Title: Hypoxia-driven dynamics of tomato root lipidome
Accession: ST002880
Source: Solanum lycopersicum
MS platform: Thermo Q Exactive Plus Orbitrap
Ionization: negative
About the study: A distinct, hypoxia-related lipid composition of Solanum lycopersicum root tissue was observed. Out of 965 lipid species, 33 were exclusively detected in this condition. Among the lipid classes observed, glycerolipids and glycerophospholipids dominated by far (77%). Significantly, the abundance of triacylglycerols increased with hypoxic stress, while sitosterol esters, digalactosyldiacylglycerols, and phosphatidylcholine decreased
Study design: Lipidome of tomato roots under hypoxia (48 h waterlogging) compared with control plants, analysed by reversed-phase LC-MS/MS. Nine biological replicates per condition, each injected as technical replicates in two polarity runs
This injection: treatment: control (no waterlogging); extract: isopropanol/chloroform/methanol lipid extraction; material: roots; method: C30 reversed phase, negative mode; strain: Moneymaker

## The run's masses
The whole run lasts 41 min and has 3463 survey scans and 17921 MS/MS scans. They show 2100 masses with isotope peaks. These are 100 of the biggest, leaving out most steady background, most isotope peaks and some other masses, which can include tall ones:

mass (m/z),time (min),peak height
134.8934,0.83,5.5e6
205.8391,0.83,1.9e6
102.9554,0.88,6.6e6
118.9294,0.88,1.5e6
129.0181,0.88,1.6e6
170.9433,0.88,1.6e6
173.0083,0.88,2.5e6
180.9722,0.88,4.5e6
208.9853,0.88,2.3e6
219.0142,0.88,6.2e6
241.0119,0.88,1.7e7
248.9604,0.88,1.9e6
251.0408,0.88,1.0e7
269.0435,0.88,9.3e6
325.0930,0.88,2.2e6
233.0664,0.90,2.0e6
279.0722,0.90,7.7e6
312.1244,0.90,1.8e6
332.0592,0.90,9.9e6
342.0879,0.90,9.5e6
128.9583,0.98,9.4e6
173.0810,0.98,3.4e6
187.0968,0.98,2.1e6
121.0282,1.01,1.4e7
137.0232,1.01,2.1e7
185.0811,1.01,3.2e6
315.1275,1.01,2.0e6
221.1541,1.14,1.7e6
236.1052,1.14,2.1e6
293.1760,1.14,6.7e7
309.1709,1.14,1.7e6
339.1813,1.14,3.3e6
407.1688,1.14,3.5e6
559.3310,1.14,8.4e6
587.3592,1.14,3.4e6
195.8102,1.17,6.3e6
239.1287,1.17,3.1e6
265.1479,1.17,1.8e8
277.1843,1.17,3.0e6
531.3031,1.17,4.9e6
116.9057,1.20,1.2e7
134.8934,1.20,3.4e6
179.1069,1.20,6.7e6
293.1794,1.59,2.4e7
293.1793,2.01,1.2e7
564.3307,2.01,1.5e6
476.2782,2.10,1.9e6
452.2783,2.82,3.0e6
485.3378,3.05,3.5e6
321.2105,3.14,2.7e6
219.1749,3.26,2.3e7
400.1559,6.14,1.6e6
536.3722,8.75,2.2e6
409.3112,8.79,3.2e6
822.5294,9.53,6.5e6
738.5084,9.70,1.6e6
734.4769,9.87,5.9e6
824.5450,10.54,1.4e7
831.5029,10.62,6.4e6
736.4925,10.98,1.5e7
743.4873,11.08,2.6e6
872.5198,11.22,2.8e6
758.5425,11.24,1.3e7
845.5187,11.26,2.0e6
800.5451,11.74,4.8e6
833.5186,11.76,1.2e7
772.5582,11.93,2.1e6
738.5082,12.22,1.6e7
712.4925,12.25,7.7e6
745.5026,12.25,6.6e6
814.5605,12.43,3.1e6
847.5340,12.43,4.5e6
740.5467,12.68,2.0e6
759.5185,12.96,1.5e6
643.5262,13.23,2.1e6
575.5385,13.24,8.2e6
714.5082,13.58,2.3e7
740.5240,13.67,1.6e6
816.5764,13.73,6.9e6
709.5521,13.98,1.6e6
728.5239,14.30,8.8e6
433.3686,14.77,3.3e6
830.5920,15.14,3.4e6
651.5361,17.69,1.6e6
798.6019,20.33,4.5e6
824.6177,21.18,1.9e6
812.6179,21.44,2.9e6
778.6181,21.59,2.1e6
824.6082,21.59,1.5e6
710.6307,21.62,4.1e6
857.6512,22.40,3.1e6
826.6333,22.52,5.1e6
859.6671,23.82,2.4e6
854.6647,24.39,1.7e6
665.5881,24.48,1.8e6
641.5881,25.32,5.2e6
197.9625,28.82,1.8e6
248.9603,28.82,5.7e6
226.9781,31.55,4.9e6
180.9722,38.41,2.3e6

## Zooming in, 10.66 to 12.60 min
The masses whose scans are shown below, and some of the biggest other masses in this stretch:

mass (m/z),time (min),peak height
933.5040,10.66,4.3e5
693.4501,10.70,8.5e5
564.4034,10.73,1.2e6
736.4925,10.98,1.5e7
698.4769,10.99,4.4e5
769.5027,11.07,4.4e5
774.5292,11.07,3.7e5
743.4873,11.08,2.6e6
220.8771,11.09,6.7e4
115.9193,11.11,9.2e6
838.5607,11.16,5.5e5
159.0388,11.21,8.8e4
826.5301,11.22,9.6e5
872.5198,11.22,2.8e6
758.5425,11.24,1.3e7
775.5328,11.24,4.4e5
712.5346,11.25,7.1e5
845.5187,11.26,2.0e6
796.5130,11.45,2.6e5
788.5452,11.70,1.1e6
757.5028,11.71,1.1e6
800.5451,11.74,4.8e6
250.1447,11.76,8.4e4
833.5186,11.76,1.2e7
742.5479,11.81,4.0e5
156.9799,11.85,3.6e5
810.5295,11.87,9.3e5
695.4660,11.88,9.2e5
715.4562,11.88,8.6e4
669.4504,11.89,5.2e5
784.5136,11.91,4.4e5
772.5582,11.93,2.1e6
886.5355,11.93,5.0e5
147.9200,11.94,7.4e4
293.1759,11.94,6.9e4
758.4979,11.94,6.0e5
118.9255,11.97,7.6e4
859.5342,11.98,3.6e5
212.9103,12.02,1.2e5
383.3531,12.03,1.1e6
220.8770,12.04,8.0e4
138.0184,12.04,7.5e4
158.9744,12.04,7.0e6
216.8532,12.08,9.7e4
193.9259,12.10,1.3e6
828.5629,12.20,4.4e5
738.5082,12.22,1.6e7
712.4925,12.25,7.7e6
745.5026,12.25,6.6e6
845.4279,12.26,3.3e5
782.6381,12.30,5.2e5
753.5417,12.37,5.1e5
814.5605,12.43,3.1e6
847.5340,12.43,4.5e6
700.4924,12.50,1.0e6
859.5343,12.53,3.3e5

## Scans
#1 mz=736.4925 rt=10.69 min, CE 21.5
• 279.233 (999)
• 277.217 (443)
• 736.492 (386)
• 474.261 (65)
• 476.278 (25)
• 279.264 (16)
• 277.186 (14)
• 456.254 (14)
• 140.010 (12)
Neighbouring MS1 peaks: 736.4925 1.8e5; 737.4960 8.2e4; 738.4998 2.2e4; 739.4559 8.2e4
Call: Fragment formulas: 474.261 C23H41NO7P-, 279.233 C18H31O2-, 277.217 C18H29O2-. Fragments are those of a phosphatidylethanolamine. Mass fits PE 18:2_18:3, C41H72NO8P, as [M-H]-. Double-bond positions are not determined.

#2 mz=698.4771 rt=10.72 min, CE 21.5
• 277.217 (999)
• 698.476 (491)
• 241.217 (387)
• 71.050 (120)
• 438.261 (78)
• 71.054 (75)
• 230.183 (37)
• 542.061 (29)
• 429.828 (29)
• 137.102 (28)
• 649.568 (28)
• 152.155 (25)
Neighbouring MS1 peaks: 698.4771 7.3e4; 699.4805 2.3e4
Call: Ion formula probably C38H69NO8P-.

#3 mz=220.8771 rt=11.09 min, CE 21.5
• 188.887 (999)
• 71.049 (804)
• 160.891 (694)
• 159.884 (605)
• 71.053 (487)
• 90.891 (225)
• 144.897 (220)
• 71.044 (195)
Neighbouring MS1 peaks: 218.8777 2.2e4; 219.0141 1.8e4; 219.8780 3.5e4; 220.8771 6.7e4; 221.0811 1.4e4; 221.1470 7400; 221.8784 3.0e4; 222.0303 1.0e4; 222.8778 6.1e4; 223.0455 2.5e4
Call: Likely inorganic or metal-containing ion. Confidence 0.80.

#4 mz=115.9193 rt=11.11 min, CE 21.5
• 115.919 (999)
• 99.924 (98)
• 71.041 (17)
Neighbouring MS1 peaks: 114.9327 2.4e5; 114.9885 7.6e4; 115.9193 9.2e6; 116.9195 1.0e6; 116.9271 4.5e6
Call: Likely inorganic or metal-containing ion. This scan alone may not settle the call. Confidence 0.78.

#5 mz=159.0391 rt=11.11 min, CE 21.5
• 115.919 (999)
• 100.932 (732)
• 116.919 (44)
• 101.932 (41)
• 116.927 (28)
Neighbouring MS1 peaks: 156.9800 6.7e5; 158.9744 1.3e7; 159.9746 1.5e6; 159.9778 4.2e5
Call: Likely inorganic or metal-containing ion. Confidence 0.80. The spectrum may be mixed.

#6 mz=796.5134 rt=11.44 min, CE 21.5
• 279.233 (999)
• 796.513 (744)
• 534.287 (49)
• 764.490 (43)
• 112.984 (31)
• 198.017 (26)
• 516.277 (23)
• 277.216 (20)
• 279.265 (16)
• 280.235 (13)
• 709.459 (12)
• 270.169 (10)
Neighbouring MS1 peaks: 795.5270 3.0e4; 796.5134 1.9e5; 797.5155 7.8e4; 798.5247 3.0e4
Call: The ion is C43H75NO10P-. Confidence 0.94. Likely class: Glycerophospholipids. This ion alone may not settle the call.

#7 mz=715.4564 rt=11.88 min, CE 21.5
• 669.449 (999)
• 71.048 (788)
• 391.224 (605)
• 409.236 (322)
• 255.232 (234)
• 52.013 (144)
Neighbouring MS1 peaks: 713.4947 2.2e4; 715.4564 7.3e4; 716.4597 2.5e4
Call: Assigned product ions: 669.449 C37H66O8P-, 391.224 C19H36O6P-. The ion is C38H68O10P-. Confidence 0.99. Likely class: Glycerophospholipids.

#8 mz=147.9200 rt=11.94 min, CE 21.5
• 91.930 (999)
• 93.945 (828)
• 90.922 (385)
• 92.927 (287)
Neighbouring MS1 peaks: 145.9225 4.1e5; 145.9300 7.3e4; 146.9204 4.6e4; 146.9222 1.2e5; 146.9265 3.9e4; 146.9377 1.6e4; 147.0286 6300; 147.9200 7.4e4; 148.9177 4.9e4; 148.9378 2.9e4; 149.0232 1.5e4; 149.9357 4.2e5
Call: Likely inorganic or metal-containing ion. Confidence 0.80.

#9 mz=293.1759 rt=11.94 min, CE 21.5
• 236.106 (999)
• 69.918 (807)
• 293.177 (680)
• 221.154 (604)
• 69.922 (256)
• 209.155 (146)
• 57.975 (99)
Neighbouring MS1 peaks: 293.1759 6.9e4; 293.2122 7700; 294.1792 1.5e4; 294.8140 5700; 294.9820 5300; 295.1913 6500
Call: Assigned product ions: 221.154 C14H21O2-, 209.155 C13H21O2-. Ion formula probably C17H25O4-. Confidence 0.63.

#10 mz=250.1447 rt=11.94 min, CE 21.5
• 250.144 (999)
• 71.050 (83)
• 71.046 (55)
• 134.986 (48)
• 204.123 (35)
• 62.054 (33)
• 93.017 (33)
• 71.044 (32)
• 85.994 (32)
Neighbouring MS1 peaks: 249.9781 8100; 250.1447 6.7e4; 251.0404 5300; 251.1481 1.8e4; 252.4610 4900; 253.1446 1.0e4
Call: Likely inorganic or metal-containing ion. This scan alone may not settle the call. Confidence 0.78.

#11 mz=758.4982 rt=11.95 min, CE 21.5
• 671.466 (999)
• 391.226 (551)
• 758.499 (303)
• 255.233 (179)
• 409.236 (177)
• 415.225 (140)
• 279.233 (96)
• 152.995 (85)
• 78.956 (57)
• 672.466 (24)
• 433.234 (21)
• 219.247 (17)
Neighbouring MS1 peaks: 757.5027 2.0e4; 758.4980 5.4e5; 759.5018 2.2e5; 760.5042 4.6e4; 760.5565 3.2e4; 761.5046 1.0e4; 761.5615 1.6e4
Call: Assigned product ions: 671.466 C37H68O8P-, 409.236 C19H38O7P-, 391.226 C19H36O6P-, 255.233 C16H31O2-. The ion is C40H73NO10P-. Confidence 1.00. Likely class: Glycerophospholipids.

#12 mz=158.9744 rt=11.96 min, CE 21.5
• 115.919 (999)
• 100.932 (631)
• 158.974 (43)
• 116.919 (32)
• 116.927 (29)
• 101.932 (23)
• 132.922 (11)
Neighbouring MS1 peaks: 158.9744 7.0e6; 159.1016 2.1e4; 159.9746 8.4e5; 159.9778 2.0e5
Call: Likely inorganic or metal-containing ion. Confidence 0.80.

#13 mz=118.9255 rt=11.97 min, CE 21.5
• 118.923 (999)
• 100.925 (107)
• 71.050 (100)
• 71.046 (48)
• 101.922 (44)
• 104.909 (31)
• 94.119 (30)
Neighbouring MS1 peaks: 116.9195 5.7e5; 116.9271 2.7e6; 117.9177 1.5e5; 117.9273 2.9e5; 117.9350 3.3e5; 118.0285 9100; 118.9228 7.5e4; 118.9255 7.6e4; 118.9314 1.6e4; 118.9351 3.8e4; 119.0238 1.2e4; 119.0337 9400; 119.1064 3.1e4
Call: Likely inorganic or metal-containing ion. Confidence 0.80. The spectrum may be mixed.

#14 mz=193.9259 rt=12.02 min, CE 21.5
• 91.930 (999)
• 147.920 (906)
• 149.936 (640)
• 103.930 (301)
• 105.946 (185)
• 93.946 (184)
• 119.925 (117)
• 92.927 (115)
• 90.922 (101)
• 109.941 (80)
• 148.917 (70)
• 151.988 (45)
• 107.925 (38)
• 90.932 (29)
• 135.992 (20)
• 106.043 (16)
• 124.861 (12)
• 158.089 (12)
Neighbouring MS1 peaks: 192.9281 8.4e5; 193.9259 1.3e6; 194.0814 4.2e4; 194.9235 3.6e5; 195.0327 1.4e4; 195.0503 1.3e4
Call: Likely inorganic or metal-containing ion. Confidence 0.80.

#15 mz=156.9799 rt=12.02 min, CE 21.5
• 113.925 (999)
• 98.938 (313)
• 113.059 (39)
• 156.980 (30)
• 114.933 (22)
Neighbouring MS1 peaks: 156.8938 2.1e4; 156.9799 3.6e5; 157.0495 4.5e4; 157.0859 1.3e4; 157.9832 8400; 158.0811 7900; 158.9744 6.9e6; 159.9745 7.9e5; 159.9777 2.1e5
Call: Likely inorganic or metal-containing ion. Confidence 0.80.

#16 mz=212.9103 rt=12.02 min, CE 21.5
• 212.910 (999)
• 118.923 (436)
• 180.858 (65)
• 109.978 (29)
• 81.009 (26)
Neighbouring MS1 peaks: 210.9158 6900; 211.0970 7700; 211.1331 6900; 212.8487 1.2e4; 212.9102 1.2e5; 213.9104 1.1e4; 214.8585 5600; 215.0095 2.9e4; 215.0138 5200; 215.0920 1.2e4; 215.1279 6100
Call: Likely inorganic or metal-containing ion. Confidence 0.65.

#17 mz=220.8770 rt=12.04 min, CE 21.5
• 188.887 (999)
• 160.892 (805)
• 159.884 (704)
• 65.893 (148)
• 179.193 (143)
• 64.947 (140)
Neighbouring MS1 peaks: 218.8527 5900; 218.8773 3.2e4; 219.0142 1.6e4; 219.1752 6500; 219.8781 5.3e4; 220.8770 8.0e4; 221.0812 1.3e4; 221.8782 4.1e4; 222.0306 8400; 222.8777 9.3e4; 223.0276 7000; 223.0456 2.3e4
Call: Likely inorganic or metal-containing ion. Confidence 0.80.

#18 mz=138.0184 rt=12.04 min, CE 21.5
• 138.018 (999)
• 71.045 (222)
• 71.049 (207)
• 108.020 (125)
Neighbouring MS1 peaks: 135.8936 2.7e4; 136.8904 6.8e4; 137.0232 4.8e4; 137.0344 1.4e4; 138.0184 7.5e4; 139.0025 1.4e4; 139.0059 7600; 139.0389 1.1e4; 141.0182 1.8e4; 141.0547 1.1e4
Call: Likely inorganic or metal-containing ion. This scan alone may not settle the call. Confidence 0.78.

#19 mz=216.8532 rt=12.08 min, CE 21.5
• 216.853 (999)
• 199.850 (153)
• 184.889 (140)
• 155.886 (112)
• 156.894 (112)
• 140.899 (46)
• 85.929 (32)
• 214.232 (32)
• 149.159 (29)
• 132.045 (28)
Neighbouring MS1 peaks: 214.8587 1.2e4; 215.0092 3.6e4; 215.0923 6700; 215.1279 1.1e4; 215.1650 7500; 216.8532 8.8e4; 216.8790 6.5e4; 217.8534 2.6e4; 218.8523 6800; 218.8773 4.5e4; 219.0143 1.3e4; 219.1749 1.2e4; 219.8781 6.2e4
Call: Likely inorganic or metal-containing ion. Confidence 0.80.

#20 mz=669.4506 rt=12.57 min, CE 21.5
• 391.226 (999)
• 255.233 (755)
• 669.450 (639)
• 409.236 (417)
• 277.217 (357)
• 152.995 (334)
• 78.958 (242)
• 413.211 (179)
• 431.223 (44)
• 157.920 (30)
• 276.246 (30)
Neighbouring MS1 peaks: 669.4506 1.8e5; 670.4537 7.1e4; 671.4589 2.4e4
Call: The fragments point to phosphatidic acid: PA 16:0_18:3, C37H67O8P, [M-H]-.

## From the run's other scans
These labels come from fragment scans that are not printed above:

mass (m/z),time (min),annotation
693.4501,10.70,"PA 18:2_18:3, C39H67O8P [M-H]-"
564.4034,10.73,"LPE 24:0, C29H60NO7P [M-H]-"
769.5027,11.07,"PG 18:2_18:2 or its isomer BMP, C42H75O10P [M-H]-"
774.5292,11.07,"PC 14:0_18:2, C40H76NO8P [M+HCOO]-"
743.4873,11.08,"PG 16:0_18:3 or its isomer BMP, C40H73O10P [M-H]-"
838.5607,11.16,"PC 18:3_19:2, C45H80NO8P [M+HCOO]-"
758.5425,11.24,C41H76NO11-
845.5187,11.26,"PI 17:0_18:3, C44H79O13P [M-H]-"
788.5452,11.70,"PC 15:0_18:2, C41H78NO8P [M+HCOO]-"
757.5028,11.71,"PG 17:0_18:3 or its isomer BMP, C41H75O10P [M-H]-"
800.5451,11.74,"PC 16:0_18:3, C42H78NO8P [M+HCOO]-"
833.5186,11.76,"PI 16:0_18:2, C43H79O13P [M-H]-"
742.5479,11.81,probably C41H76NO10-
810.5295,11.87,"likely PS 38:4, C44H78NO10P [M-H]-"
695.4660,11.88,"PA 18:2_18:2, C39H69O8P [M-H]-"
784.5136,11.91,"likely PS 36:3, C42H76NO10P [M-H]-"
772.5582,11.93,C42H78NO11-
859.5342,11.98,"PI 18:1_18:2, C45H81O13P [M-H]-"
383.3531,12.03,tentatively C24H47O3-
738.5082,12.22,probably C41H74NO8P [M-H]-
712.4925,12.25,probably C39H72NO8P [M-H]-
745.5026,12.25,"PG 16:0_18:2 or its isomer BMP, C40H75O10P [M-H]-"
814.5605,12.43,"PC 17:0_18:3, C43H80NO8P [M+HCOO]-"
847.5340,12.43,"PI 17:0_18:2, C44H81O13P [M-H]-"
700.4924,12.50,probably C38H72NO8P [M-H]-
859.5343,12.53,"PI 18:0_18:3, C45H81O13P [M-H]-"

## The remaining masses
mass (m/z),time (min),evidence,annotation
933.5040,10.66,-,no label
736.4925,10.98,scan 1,"PE 18:2_18:3, C41H72NO8P [M-H]-"
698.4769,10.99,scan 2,tentatively C38H69NO8P-
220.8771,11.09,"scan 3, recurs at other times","probably an inorganic or metal-containing ion (perhaps background, or a peak's tail)"
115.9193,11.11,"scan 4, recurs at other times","probably an inorganic or metal-containing ion (perhaps background, or a peak's tail)"
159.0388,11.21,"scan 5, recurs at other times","probably an inorganic or metal-containing ion (perhaps background, or a peak's tail)"
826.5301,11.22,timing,probably [M+HCOO+HCOONa]- of the molecule that gives 758.5425 (C40H75NO9)
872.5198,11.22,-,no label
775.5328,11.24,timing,probably [M+NO3]- of the molecule that gives 758.5425 (C40H75NO9)
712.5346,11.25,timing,probably [M-H]- of the molecule that gives 758.5425 (C40H75NO9)
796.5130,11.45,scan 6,probably C43H75NO10P-
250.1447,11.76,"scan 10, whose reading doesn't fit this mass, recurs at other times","no label (perhaps background, or a peak's tail)"
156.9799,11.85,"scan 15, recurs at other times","probably an inorganic or metal-containing ion (perhaps background, or a peak's tail)"
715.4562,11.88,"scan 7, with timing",probably [M+HCOO]- of the molecule that gives 669.4504 (PA 16:0_18:3)
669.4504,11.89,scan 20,"PA 16:0_18:3, C37H67O8P [M-H]-"
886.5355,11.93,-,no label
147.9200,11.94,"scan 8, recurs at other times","probably an inorganic or metal-containing ion (perhaps background, or a peak's tail)"
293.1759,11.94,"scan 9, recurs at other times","tentatively C17H25O4- (perhaps background, or a peak's tail)"
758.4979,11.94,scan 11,C40H73NO10P-
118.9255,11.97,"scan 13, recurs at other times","probably an inorganic or metal-containing ion (perhaps background, or a peak's tail)"
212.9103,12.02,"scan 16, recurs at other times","probably an inorganic or metal-containing ion (perhaps background, or a peak's tail)"
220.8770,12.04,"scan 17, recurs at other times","probably an inorganic or metal-containing ion (perhaps background, or a peak's tail)"
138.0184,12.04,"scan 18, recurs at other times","probably an inorganic or metal-containing ion (perhaps background, or a peak's tail)"
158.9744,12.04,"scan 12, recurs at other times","probably an inorganic or metal-containing ion (perhaps background, or a peak's tail)"
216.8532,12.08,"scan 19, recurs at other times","probably an inorganic or metal-containing ion (perhaps background, or a peak's tail)"
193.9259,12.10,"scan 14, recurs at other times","probably an inorganic or metal-containing ion (perhaps background, or a peak's tail)"
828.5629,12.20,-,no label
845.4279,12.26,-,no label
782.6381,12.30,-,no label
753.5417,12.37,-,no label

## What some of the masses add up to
- At 11.24 min, 4 masses probably come from one molecule, C40H75NO9: 758.5425 [M+HCOO]-, 712.5346 [M-H]-, 775.5328 [M+NO3]- and 826.5301 [M+HCOO+HCOONa]-.
- At 11.89 min, 2 masses probably come from one molecule, PA 16:0_18:3 (C37H67O8P): 669.4504 [M-H]- and 715.4562 [M+HCOO]-.